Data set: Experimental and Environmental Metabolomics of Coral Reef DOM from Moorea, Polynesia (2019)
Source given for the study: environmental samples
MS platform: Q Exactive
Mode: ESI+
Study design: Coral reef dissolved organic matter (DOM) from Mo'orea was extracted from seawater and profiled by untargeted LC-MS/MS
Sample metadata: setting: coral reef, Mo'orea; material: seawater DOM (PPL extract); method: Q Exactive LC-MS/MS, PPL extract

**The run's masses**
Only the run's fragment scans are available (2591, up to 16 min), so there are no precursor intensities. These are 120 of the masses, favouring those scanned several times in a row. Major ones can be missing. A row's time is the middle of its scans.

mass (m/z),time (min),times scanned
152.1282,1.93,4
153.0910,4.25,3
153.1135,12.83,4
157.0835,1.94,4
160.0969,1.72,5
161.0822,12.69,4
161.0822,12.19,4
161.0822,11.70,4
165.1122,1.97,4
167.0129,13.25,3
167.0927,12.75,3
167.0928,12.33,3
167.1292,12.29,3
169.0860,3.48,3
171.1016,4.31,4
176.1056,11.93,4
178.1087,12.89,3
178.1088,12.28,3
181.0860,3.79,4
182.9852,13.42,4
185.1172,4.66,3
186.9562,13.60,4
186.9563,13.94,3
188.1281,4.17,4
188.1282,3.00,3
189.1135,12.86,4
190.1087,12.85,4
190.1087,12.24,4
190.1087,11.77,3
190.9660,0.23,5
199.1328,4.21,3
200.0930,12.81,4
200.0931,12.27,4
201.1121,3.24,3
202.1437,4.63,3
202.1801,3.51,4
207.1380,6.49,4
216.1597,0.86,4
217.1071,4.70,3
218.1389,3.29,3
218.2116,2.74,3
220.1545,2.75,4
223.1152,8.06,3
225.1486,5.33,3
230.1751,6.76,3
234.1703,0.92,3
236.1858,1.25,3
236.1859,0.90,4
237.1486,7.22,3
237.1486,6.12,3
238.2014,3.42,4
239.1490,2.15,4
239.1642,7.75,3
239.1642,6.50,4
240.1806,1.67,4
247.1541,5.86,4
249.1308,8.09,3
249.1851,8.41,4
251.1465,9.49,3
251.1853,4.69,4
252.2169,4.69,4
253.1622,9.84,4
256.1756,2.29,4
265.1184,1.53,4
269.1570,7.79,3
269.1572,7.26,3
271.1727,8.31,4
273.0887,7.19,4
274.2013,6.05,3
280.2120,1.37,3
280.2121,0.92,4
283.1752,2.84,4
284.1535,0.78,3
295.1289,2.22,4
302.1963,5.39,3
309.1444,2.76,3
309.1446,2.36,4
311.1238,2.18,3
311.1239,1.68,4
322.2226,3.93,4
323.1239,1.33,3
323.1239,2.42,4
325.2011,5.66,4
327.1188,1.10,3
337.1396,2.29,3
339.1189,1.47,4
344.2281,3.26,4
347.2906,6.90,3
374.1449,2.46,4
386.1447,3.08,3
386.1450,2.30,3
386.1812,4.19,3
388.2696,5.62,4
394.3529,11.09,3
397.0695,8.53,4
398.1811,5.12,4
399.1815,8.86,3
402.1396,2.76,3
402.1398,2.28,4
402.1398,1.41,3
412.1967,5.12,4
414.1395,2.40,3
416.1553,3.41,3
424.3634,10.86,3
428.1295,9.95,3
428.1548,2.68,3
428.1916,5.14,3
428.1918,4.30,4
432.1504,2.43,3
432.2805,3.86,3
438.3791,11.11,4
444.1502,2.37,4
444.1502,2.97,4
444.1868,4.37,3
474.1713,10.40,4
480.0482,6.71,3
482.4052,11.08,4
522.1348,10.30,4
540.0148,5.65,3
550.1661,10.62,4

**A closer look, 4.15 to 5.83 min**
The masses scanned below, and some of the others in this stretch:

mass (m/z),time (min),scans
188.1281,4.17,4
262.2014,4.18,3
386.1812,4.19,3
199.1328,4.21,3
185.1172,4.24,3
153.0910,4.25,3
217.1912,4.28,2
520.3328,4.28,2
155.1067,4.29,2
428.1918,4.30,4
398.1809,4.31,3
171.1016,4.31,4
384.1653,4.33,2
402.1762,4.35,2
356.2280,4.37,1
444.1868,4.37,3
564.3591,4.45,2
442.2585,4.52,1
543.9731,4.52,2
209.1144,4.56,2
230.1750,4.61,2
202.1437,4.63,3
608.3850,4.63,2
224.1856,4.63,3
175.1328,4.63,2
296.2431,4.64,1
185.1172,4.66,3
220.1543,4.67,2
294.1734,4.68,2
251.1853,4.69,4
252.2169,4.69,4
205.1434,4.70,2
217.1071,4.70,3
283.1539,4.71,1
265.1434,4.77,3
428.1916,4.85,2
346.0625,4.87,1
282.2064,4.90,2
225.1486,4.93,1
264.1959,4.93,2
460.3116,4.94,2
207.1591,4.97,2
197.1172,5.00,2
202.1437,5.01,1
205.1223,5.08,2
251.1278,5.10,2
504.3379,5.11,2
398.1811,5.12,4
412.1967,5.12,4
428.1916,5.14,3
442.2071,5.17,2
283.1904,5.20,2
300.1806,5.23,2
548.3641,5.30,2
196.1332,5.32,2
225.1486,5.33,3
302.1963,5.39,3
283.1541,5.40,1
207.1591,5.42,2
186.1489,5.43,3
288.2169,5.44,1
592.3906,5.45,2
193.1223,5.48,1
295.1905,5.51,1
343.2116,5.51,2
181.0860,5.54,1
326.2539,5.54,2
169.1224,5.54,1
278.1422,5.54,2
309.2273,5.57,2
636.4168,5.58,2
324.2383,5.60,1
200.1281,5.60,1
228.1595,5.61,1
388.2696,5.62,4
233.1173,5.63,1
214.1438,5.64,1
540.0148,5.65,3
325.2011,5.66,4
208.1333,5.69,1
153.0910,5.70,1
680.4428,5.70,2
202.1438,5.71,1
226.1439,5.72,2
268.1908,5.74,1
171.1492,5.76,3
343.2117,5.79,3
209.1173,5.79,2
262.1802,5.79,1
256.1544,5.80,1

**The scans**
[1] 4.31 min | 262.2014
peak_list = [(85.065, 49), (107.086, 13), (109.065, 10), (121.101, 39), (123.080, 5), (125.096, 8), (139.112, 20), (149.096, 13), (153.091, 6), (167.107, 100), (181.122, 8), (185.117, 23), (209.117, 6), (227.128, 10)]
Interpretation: Ion C13H28NO4+, likely [M+NH4]+ of C13H24O4; structure open.
Peaks:
- 185.117 = C10H17O3+
- 181.122 = C11H17O2+
- 167.107 = C10H15O2+
- 149.096 = C10H13O+
- 139.112 = C9H15O+
- 125.096 = C8H13O+
- 123.080 = C8H11O+
- 109.065 = C7H9O+
- 107.086 = C8H11+
- 85.065 = C5H9O+

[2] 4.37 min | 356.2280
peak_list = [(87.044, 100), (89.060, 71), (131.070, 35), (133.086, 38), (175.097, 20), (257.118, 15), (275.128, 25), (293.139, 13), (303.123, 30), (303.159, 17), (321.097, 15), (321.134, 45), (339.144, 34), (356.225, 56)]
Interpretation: By mass alone: 133.086 C6H13O3+, 131.070 C6H11O3+, 89.060 C4H9O2+, 87.044 C4H7O2+. Possible markers: 133.086 (polyethylene glycol unit), 89.060 (polyethylene glycol unit).

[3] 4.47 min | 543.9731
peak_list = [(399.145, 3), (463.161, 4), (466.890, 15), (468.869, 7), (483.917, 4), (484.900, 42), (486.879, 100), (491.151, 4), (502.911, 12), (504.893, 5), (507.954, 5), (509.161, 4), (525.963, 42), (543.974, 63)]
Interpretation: Neutral losses: H2O to 525.963, C3H9N to 484.900.

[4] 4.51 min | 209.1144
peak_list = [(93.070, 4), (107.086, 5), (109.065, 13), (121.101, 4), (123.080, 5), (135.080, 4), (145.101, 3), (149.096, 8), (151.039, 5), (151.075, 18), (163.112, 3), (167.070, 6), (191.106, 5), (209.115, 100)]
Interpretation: Best ion formula, uncertain: C10H18NaO3+. This spectrum alone may not be enough to confirm it.
Peaks:
- 209.115 = C10H18NaO3+ precursor
- 149.096 = C10H13O+
- 135.080 = C9H11O+
- 123.080 = C8H11O+
- 109.065 = C7H9O+
- 107.086 = C8H11+
- 93.070 = C7H9+

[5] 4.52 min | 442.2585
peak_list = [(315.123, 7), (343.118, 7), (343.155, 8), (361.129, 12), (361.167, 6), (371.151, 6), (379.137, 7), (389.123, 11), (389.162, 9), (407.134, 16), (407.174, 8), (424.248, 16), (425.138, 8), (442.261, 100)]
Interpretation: Neutral losses: H2O to 424.248.

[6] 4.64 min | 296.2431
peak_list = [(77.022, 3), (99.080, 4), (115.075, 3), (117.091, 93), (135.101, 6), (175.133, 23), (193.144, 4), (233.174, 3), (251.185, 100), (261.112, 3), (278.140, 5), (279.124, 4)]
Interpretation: Tentatively CCOCC(C)OCC(C)OCC(C)OCC(C)O (C14H30O5, [M+NH4]+). Likely class: Organooxygen compounds.
Ranked candidates for C14H30O5 [M+NH4]+:
- 62% CCOCC(C)OCC(C)OCC(C)OCC(C)O
- 6% 2-[2-[2-(2-ethoxypropoxy)propoxy]propoxy]propan-1-ol, CCOC(C)COC(C)COC(C)COC(C)CO
- 32% none of these
Peaks:
- 251.185 = C12H27O5+
- 193.144 = C9H21O4+
- 135.101 = C6H15O3+
- 117.091 = C6H13O2+

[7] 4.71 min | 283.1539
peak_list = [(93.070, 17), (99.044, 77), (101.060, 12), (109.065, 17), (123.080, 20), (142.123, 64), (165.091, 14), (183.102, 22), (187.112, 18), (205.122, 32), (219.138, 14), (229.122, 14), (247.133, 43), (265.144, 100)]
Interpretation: Ion C15H23O5+, likely [M+H]+ of C15H22O5; structure open.
Ranked candidates for C15H22O5 [M+H]+:
- 23% artemisinin, CC1CCC2C(C)C(=O)OC3OC4(C)CCC1C32OO4
- 7% CCC1C(=O)OC2OC3(C)CCC4CCCC1C42OO3
- 6% CC1COC2OC3(C)CCC4C(C)C(=O)CC1C24OO3
- 6% CC1CCC2CC(=O)OC3(C)OC4(C)CCC1C23OO4
- 5% CC12CC3OC4CCC(=O)OC4CC3OC1CCCO2
- 53% none of these
Peaks:
- 265.144 = C15H21O4+
- 247.133 = C15H19O3+
- 229.122 = C15H17O2+
- 219.138 = C14H19O2+
- 205.122 = C13H17O2+
- 187.112 = C13H15O+
- 183.102 = C10H15O3+
- 165.091 = C10H13O2+
- 123.080 = C8H11O+
- 109.065 = C7H9O+
- 101.060 = C5H9O2+
- 99.044 = C5H7O2+
- 93.070 = C7H9+

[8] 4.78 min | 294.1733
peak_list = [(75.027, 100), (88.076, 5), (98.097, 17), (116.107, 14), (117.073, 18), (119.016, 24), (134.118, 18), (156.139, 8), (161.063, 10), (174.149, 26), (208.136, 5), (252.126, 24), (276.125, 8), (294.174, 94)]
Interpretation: Best ion formula, uncertain: C13H28NO4S+.
Peaks:
- 294.174 = C13H28NO4S+ precursor
- 252.126 = C10H22NO4S+
- 208.136 = C9H22NO2S+
- 174.149 = C9H20NO2+
- 161.063 = C7H13O2S+
- 156.139 = C9H18NO+
- 134.118 = C6H16NO2+
- 119.016 = C4H7O2S+
- 117.073 = C6H13S+
- 116.107 = C6H14NO+
- 98.097 = C6H12N+
- 88.076 = C4H10NO+
- 75.027 = C3H7S+

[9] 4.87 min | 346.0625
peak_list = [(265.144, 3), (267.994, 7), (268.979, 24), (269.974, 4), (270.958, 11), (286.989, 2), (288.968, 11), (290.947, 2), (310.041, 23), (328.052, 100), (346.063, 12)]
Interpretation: Neutral losses: H2O to 328.052, 2 H2O to 310.041. Candidate ion formulas, none certain: C13H17ClN3O4S+, score 0.44.

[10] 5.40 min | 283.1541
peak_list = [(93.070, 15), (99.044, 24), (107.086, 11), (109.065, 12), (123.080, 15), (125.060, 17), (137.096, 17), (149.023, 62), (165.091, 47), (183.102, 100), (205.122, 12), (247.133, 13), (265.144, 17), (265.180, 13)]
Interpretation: Ion formula C15H23O5+; adduct and structure open.
Peaks:
- 265.144 = C15H21O4+
- 247.133 = C15H19O3+
- 205.122 = C13H17O2+
- 183.102 = C10H15O3+
- 165.091 = C10H13O2+
- 149.023 = C8H5O3+
- 137.096 = C9H13O+
- 125.060 = C7H9O2+
- 123.080 = C8H11O+
- 109.065 = C7H9O+
- 107.086 = C8H11+
- 99.044 = C5H7O2+
- 93.070 = C7H9+

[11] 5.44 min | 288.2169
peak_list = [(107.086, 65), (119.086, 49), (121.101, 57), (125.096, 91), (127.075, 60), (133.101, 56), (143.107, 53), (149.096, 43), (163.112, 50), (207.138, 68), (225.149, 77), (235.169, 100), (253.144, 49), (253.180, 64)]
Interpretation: Ion C15H30NO4+, likely [M+NH4]+ of C15H26O4; structure open.
Peaks:
- 253.180 = C15H25O3+
- 235.169 = C15H23O2+
- 225.149 = C13H21O3+
- 207.138 = C13H19O2+
- 149.096 = C10H13O+
- 143.107 = C8H15O2+
- 133.101 = C10H13+
- 127.075 = C7H11O2+
- 125.096 = C8H13O+
- 119.086 = C9H11+
- 107.086 = C8H11+

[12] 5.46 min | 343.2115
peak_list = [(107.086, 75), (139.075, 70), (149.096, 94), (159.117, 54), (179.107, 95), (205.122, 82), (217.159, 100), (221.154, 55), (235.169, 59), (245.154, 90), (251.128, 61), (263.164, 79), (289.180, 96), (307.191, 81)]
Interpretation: Ion formula C18H31O6+; adduct and structure open.
Peaks:
- 307.191 = C18H27O4+
- 289.180 = C18H25O3+
- 263.164 = C16H23O3+
- 245.154 = C16H21O2+
- 235.169 = C15H23O2+
- 221.154 = C14H21O2+
- 217.159 = C15H21O+
- 179.107 = C11H15O2+
- 159.117 = C12H15+
- 149.096 = C10H13O+
- 139.075 = C8H11O2+
- 107.086 = C8H11+

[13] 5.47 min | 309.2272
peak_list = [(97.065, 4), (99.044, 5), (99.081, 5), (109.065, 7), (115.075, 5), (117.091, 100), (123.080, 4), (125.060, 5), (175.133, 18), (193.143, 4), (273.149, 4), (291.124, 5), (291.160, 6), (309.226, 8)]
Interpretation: Ion C15H33O6+, likely [M+H]+ of C15H32O6; structure open.
Peaks:
- 309.226 = C15H33O6+ precursor
- 193.143 = C9H21O4+
- 175.133 = C9H19O3+
- 125.060 = C7H9O2+
- 123.080 = C8H11O+
- 117.091 = C6H13O2+
- 115.075 = C6H11O2+
- 109.065 = C7H9O+
- 99.081 = C6H11O+
- 99.044 = C5H7O2+
- 97.065 = C6H9O+

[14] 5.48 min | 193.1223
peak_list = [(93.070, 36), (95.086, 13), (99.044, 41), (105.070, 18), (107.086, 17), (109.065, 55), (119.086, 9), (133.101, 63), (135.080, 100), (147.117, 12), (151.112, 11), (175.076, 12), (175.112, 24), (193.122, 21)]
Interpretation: Ion formula C12H17O2+; adduct and structure open.
Peaks:
- 193.122 = C12H17O2+ precursor
- 175.112 = C12H15O+
- 151.112 = C10H15O+
- 147.117 = C11H15+
- 135.080 = C9H11O+
- 133.101 = C10H13+
- 119.086 = C9H11+
- 109.065 = C7H9O+
- 107.086 = C8H11+
- 105.070 = C8H9+
- 99.044 = C5H7O2+
- 95.086 = C7H11+
- 93.070 = C7H9+

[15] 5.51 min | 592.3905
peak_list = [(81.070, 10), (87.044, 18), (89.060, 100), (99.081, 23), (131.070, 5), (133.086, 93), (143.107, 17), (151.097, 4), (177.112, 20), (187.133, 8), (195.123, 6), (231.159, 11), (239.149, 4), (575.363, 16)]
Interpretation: Ion C26H58NO13+, likely [M+NH4]+ of C26H54O13; structure open.
Peaks:
- 575.363 = C26H55O13+
- 239.149 = C10H23O6+
- 231.159 = C12H23O4+
- 195.123 = C8H19O5+
- 187.133 = C10H19O3+
- 177.112 = C8H17O4+
- 151.097 = C6H15O4+
- 143.107 = C8H15O2+
- 133.086 = C6H13O3+
- 131.070 = C6H11O3+
- 99.081 = C6H11O+
- 89.060 = C4H9O2+
- 87.044 = C4H7O2+
- 81.070 = C6H9+

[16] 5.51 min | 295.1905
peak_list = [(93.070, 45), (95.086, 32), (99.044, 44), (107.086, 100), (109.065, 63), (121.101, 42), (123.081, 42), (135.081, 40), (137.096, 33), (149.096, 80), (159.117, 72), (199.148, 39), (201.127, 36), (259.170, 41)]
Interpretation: Ion C17H27O4+, likely [M+H]+ of C17H26O4; structure open.
Peaks:
- 201.127 = C14H17O+
- 199.148 = C15H19+
- 159.117 = C12H15+
- 149.096 = C10H13O+
- 137.096 = C9H13O+
- 135.081 = C9H11O+
- 123.081 = C8H11O+
- 109.065 = C7H9O+
- 107.086 = C8H11+
- 99.044 = C5H7O2+
- 95.086 = C7H11+
- 93.070 = C7H9+

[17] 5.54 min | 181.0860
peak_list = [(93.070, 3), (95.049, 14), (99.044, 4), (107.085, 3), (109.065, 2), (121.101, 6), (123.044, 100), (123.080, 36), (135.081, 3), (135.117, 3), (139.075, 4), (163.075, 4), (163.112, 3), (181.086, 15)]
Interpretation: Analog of Vanillin (COc1cc(C=O)ccc1O); mass difference +28.0313, +C2H4. (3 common, 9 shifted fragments) So [M+H]+ of C10H12O3. The link is tentative.
Peaks:
- 181.086 = C10H13O3+ precursor
- 163.075 = C10H11O2+
- 139.075 = C8H11O2+
- 135.081 = C9H11O+
- 123.080 = C8H11O+
- 123.044 = C7H7O2+
- 109.065 = C7H9O+
- 107.085 = C8H11+
- 99.044 = C5H7O2+
- 95.049 = C6H7O+
- 93.070 = C7H9+

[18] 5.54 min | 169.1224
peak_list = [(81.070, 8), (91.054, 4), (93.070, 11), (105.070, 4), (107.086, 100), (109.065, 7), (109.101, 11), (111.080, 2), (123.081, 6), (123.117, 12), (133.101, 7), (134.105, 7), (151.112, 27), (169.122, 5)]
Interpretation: Ion formula C10H17O2+; adduct and structure open.
Peaks:
- 169.122 = C10H17O2+ precursor
- 151.112 = C10H15O+
- 133.101 = C10H13+
- 123.117 = C9H15+
- 123.081 = C8H11O+
- 109.101 = C8H13+
- 109.065 = C7H9O+
- 107.086 = C8H11+
- 105.070 = C8H9+
- 93.070 = C7H9+
- 81.070 = C6H9+

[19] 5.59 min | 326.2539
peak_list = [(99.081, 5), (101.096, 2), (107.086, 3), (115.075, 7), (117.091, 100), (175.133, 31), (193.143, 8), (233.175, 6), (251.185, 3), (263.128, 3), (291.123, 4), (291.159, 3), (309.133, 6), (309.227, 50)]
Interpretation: Comes out with scan 13, and the two masses fit one molecule, C15H32O6, as [M+H]+ there and [M+NH4]+ here. That would make the ion C15H36NO6+.
Peaks:
- 309.227 = C15H33O6+
- 233.175 = C12H25O4+
- 193.143 = C9H21O4+
- 175.133 = C9H19O3+
- 117.091 = C6H13O2+
- 115.075 = C6H11O2+
- 99.081 = C6H11O+

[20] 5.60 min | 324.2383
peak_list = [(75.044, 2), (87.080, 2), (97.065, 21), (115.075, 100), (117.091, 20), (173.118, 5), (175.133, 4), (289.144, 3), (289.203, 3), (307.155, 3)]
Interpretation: Ion C15H34NO6+, likely [M+NH4]+ of C15H30O6; structure open.
Peaks:
- 175.133 = C9H19O3+
- 173.118 = C9H17O3+
- 117.091 = C6H13O2+
- 115.075 = C6H11O2+
- 97.065 = C6H9O+

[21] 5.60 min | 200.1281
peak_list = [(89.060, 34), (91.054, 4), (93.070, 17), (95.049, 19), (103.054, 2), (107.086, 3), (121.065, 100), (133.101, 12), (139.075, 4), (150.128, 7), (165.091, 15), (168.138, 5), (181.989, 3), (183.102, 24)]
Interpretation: Ion formula C10H18NO3+; adduct and structure open.
Peaks:
- 183.102 = C10H15O3+
- 165.091 = C10H13O2+
- 121.065 = C8H9O+
- 95.049 = C6H7O+
- 93.070 = C7H9+
- 89.060 = C4H9O2+

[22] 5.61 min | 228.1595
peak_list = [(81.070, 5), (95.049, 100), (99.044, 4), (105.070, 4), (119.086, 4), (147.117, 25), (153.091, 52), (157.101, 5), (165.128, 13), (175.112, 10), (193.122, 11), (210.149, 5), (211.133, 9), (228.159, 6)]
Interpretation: Ion formula C12H22NO3+; adduct and structure open.
Peaks:
- 228.159 = C12H22NO3+ precursor
- 211.133 = C12H19O3+
- 210.149 = C12H20NO2+
- 193.122 = C12H17O2+
- 175.112 = C12H15O+
- 165.128 = C11H17O+
- 157.101 = C12H13+
- 153.091 = C9H13O2+
- 147.117 = C11H15+
- 119.086 = C9H11+
- 105.070 = C8H9+
- 99.044 = C5H7O2+
- 95.049 = C6H7O+
- 81.070 = C6H9+

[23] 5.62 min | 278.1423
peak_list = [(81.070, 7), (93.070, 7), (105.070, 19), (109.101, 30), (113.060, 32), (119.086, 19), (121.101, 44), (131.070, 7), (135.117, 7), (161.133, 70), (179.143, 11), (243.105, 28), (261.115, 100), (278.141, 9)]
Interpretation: Ion C12H24NO4S+, likely [M+NH4]+ of C12H20O4S; structure open.
Peaks:
- 278.141 = C12H24NO4S+ precursor
- 261.115 = C12H21O4S+
- 243.105 = C12H19O3S+
- 179.143 = C12H19O+
- 135.117 = C10H15+
- 131.070 = C6H11O3+
- 119.086 = C9H11+
- 113.060 = C6H9O2+
- 109.101 = C8H13+
- 105.070 = C8H9+
- 93.070 = C7H9+
- 81.070 = C6H9+

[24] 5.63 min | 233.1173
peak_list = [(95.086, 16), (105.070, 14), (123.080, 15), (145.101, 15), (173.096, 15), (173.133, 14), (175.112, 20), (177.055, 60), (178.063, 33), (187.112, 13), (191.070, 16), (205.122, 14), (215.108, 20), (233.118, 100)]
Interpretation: Ion formula C14H17O3+; adduct and structure open.
Peaks:
- 233.118 = C14H17O3+ precursor
- 205.122 = C13H17O2+
- 191.070 = C11H11O3+
- 187.112 = C13H15O+
- 178.063 = C10H10O3+•
- 177.055 = C10H9O3+
- 175.112 = C12H15O+
- 173.096 = C12H13O+
- 145.101 = C11H13+
- 123.080 = C8H11O+
- 105.070 = C8H9+
- 95.086 = C7H11+

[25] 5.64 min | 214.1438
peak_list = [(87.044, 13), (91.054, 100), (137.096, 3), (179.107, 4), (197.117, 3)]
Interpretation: Ion formula C11H20NO3+; adduct and structure open.
Peaks:
- 91.054 = C7H7+
- 87.044 = C4H7O2+

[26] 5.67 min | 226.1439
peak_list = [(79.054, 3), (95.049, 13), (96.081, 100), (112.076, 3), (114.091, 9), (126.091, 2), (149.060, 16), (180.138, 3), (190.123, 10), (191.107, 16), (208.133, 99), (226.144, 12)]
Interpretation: Ion formula C12H20NO3+; adduct and structure open.
Peaks:
- 226.144 = C12H20NO3+ precursor
- 208.133 = C12H18NO2+
- 191.107 = C12H15O2+
- 190.123 = C12H16NO+
- 149.060 = C9H9O2+
- 114.091 = C6H12NO+
- 96.081 = C6H10N+
- 95.049 = C6H7O+

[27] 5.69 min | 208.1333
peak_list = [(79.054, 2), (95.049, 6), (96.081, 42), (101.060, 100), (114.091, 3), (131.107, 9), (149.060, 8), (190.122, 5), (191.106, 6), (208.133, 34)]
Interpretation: Ion formula C12H18NO2+; adduct and structure open.
Peaks:
- 208.133 = C12H18NO2+ precursor
- 191.106 = C12H15O2+
- 190.122 = C12H16NO+
- 149.060 = C9H9O2+
- 131.107 = C7H15O2+
- 101.060 = C5H9O2+
- 96.081 = C6H10N+
- 95.049 = C6H7O+

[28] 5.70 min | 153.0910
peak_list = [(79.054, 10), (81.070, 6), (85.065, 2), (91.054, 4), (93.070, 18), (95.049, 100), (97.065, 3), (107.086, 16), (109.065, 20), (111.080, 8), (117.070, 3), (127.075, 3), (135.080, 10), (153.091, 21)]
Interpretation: Ion formula C9H13O2+; adduct and structure open. May be an in-source fragment.
Peaks:
- 153.091 = C9H13O2+ precursor
- 135.080 = C9H11O+
- 111.080 = C7H11O+
- 109.065 = C7H9O+
- 107.086 = C8H11+
- 95.049 = C6H7O+
- 93.070 = C7H9+
- 91.054 = C7H7+
- 81.070 = C6H9+
- 79.054 = C6H7+

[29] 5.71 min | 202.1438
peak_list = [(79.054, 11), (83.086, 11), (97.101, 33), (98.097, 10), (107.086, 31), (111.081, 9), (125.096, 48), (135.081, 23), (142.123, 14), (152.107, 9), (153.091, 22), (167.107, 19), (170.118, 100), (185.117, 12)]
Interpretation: Ion C10H20NO3+, likely [M+H]+ of C10H19NO3; structure open.
Ranked candidates for C10H19NO3 [M+H]+:
- 42% methyl 9-amino-9-oxononanoate, COC(=O)CCCCCCCC(N)=O
- 3% 10-amino-10-oxodecanoic acid, NC(=O)CCCCCCCCC(=O)O
- 3% 8-amino-3,6-dimethyl-8-oxooctanoic acid, CC(CCC(C)CC(=O)O)CC(N)=O
- 52% none of these
Peaks:
- 185.117 = C10H17O3+
- 170.118 = C9H16NO2+
- 167.107 = C10H15O2+
- 153.091 = C9H13O2+
- 152.107 = C9H14NO+
- 142.123 = C8H16NO+
- 135.081 = C9H11O+
- 125.096 = C8H13O+
- 111.081 = C7H11O+
- 107.086 = C8H11+
- 98.097 = C6H12N+
- 97.101 = C7H13+
- 83.086 = C6H11+
- 79.054 = C6H7+

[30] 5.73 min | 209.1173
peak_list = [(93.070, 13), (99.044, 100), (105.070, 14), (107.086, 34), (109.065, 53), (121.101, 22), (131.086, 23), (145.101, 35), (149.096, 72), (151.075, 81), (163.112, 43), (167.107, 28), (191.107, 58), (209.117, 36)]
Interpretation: Ion formula C12H17O3+; adduct and structure open.
Peaks:
- 209.117 = C12H17O3+ precursor
- 191.107 = C12H15O2+
- 167.107 = C10H15O2+
- 163.112 = C11H15O+
- 151.075 = C9H11O2+
- 149.096 = C10H13O+
- 145.101 = C11H13+
- 131.086 = C10H11+
- 109.065 = C7H9O+
- 107.086 = C8H11+
- 105.070 = C8H9+
- 99.044 = C5H7O2+
- 93.070 = C7H9+

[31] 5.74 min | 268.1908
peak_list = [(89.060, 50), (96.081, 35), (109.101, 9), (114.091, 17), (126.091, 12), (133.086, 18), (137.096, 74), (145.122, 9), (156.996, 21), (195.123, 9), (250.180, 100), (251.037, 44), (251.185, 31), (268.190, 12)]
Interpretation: Ion formula C15H26NO3+; adduct and structure open.
Peaks:
- 268.190 = C15H26NO3+ precursor
- 250.180 = C15H24NO2+
- 145.122 = C8H17O2+
- 137.096 = C9H13O+
- 126.091 = C7H12NO+
- 114.091 = C6H12NO+
- 109.101 = C8H13+
- 96.081 = C6H10N+

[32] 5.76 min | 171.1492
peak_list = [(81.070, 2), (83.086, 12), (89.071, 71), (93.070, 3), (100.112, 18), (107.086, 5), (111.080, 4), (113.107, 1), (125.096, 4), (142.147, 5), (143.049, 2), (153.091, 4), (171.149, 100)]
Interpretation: Ion C9H19N2O+, likely [M+H]+ of C9H18N2O; structure open.
Peaks:
- 171.149 = C9H19N2O+ precursor
- 125.096 = C8H13O+
- 111.080 = C7H11O+
- 107.086 = C8H11+
- 100.112 = C6H14N+
- 89.071 = C3H9N2O+
- 83.086 = C6H11+

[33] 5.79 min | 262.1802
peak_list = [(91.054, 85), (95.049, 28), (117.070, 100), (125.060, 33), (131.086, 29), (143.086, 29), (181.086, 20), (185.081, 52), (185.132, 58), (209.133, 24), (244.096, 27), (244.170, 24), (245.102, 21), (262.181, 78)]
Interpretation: Ion formula C16H24NO2+; adduct and structure open.
Peaks:
- 262.181 = C16H24NO2+ precursor
- 244.170 = C16H22NO+
- 209.133 = C16H17+
- 185.132 = C14H17+
- 143.086 = C11H11+
- 131.086 = C10H11+
- 125.060 = C7H9O2+
- 117.070 = C9H9+
- 95.049 = C6H7O+
- 91.054 = C7H7+

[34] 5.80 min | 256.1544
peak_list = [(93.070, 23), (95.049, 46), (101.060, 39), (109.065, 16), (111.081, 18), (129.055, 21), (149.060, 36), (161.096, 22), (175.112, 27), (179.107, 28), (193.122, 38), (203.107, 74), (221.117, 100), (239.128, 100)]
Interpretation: Ion formula C13H22NO4+; adduct and structure open.
Peaks:
- 239.128 = C13H19O4+
- 221.117 = C13H17O3+
- 203.107 = C13H15O2+
- 193.122 = C12H17O2+
- 179.107 = C11H15O2+
- 175.112 = C12H15O+
- 161.096 = C11H13O+
- 129.055 = C6H9O3+
- 111.081 = C7H11O+
- 109.065 = C7H9O+
- 101.060 = C5H9O2+
- 95.049 = C6H7O+
- 93.070 = C7H9+

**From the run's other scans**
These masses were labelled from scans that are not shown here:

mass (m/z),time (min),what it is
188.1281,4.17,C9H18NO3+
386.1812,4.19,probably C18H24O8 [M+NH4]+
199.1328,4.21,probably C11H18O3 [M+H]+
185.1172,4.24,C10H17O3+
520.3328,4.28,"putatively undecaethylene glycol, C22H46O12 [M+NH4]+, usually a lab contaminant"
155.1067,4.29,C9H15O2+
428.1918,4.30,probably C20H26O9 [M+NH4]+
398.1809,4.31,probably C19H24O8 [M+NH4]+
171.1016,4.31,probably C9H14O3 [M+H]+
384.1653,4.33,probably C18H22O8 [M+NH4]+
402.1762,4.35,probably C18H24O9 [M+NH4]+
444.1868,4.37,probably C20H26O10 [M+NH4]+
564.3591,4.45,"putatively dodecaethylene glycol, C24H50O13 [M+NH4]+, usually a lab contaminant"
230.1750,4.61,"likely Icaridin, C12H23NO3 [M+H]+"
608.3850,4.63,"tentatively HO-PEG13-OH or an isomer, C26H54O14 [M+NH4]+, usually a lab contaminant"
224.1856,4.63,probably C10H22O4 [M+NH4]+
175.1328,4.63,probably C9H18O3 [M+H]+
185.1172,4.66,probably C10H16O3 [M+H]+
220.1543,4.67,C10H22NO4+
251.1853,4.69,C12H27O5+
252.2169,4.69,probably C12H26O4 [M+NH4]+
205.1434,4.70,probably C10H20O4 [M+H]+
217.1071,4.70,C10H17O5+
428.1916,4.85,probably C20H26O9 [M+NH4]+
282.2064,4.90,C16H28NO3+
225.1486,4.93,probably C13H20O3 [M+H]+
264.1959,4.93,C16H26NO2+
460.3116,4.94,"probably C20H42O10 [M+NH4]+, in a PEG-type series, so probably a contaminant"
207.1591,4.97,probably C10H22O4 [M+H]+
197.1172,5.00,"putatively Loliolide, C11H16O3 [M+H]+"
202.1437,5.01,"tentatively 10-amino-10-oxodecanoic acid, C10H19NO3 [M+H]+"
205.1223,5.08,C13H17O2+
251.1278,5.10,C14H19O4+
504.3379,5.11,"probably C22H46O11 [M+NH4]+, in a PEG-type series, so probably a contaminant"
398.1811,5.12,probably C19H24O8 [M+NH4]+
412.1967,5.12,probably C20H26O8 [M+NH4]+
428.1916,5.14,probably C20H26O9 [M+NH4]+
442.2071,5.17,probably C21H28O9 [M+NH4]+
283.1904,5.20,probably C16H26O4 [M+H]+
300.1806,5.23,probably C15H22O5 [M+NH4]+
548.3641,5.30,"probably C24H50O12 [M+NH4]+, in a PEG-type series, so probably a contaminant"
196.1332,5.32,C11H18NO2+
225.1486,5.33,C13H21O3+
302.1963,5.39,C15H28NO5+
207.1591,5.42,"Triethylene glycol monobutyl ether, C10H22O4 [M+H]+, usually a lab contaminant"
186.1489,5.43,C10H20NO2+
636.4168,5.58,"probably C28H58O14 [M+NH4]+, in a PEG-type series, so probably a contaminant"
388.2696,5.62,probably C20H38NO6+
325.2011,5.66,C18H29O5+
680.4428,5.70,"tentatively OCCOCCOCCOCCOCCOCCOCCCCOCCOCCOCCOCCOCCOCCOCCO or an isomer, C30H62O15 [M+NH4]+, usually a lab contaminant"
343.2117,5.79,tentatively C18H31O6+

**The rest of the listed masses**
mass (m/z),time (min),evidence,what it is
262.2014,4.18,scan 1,probably C13H24O4 [M+NH4]+
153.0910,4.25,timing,probably [M+H-H2O]+ of the molecule that gives 171.1016 (C9H14O3)
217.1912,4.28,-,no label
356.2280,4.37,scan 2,no label
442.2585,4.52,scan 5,no label
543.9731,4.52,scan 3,no label
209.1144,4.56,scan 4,tentatively C10H18NaO3+
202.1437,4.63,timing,probably [M+NH4]+ of the molecule that gives 185.1172 (C10H16O3)
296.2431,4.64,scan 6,"tentatively CCOCC(C)OCC(C)OCC(C)OCC(C)O, C14H30O5 [M+NH4]+, usually a lab contaminant"
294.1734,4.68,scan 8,tentatively C13H28NO4S+
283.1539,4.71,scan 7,probably C15H22O5 [M+H]+
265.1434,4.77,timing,probably [M+H-H2O]+ of the molecule that gives 283.1539 (C15H22O5)
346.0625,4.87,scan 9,no label
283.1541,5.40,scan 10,C15H23O5+
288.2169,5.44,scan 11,probably C15H26O4 [M+NH4]+
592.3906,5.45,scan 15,"probably C26H54O13 [M+NH4]+, in a PEG-type series, so probably a contaminant"
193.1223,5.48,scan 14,C12H17O2+
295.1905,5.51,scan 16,probably C17H26O4 [M+H]+
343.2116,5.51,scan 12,C18H31O6+
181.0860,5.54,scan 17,probably C10H12O3 [M+H]+
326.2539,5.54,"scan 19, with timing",probably [M+NH4]+ of the molecule that gives 309.2273 (C15H32O6)
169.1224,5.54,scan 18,C10H17O2+
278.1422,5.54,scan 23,probably C12H20O4S [M+NH4]+
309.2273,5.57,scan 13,probably C15H32O6 [M+H]+
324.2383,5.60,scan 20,probably C15H30O6 [M+NH4]+
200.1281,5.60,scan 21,C10H18NO3+
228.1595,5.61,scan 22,C12H22NO3+
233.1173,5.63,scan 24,C14H17O3+
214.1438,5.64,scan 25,C11H20NO3+
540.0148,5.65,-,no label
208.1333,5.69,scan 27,C12H18NO2+
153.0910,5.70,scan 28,C9H13O2+
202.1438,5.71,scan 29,probably C10H19NO3 [M+H]+
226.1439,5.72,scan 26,C12H20NO3+
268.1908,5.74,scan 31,C15H26NO3+
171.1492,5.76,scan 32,probably C9H18N2O [M+H]+
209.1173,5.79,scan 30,C12H17O3+
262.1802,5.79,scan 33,C16H24NO2+
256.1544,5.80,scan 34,C13H22NO4+

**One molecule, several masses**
- At 4.31 min, 2 masses probably come from one molecule, C9H14O3: 171.1016 [M+H]+ and 153.0910 [M+H-H2O]+.
- At 4.66 min, 2 masses probably come from one molecule, C10H16O3: 185.1172 [M+H]+ and 202.1437 [M+NH4]+.
- At 4.71 min, 2 masses probably come from one molecule, C15H22O5: 283.1539 [M+H]+ and 265.1434 [M+H-H2O]+.
- At 5.57 min, 2 masses probably come from one molecule, C15H32O6: 309.2273 [M+H]+ and 326.2539 [M+NH4]+.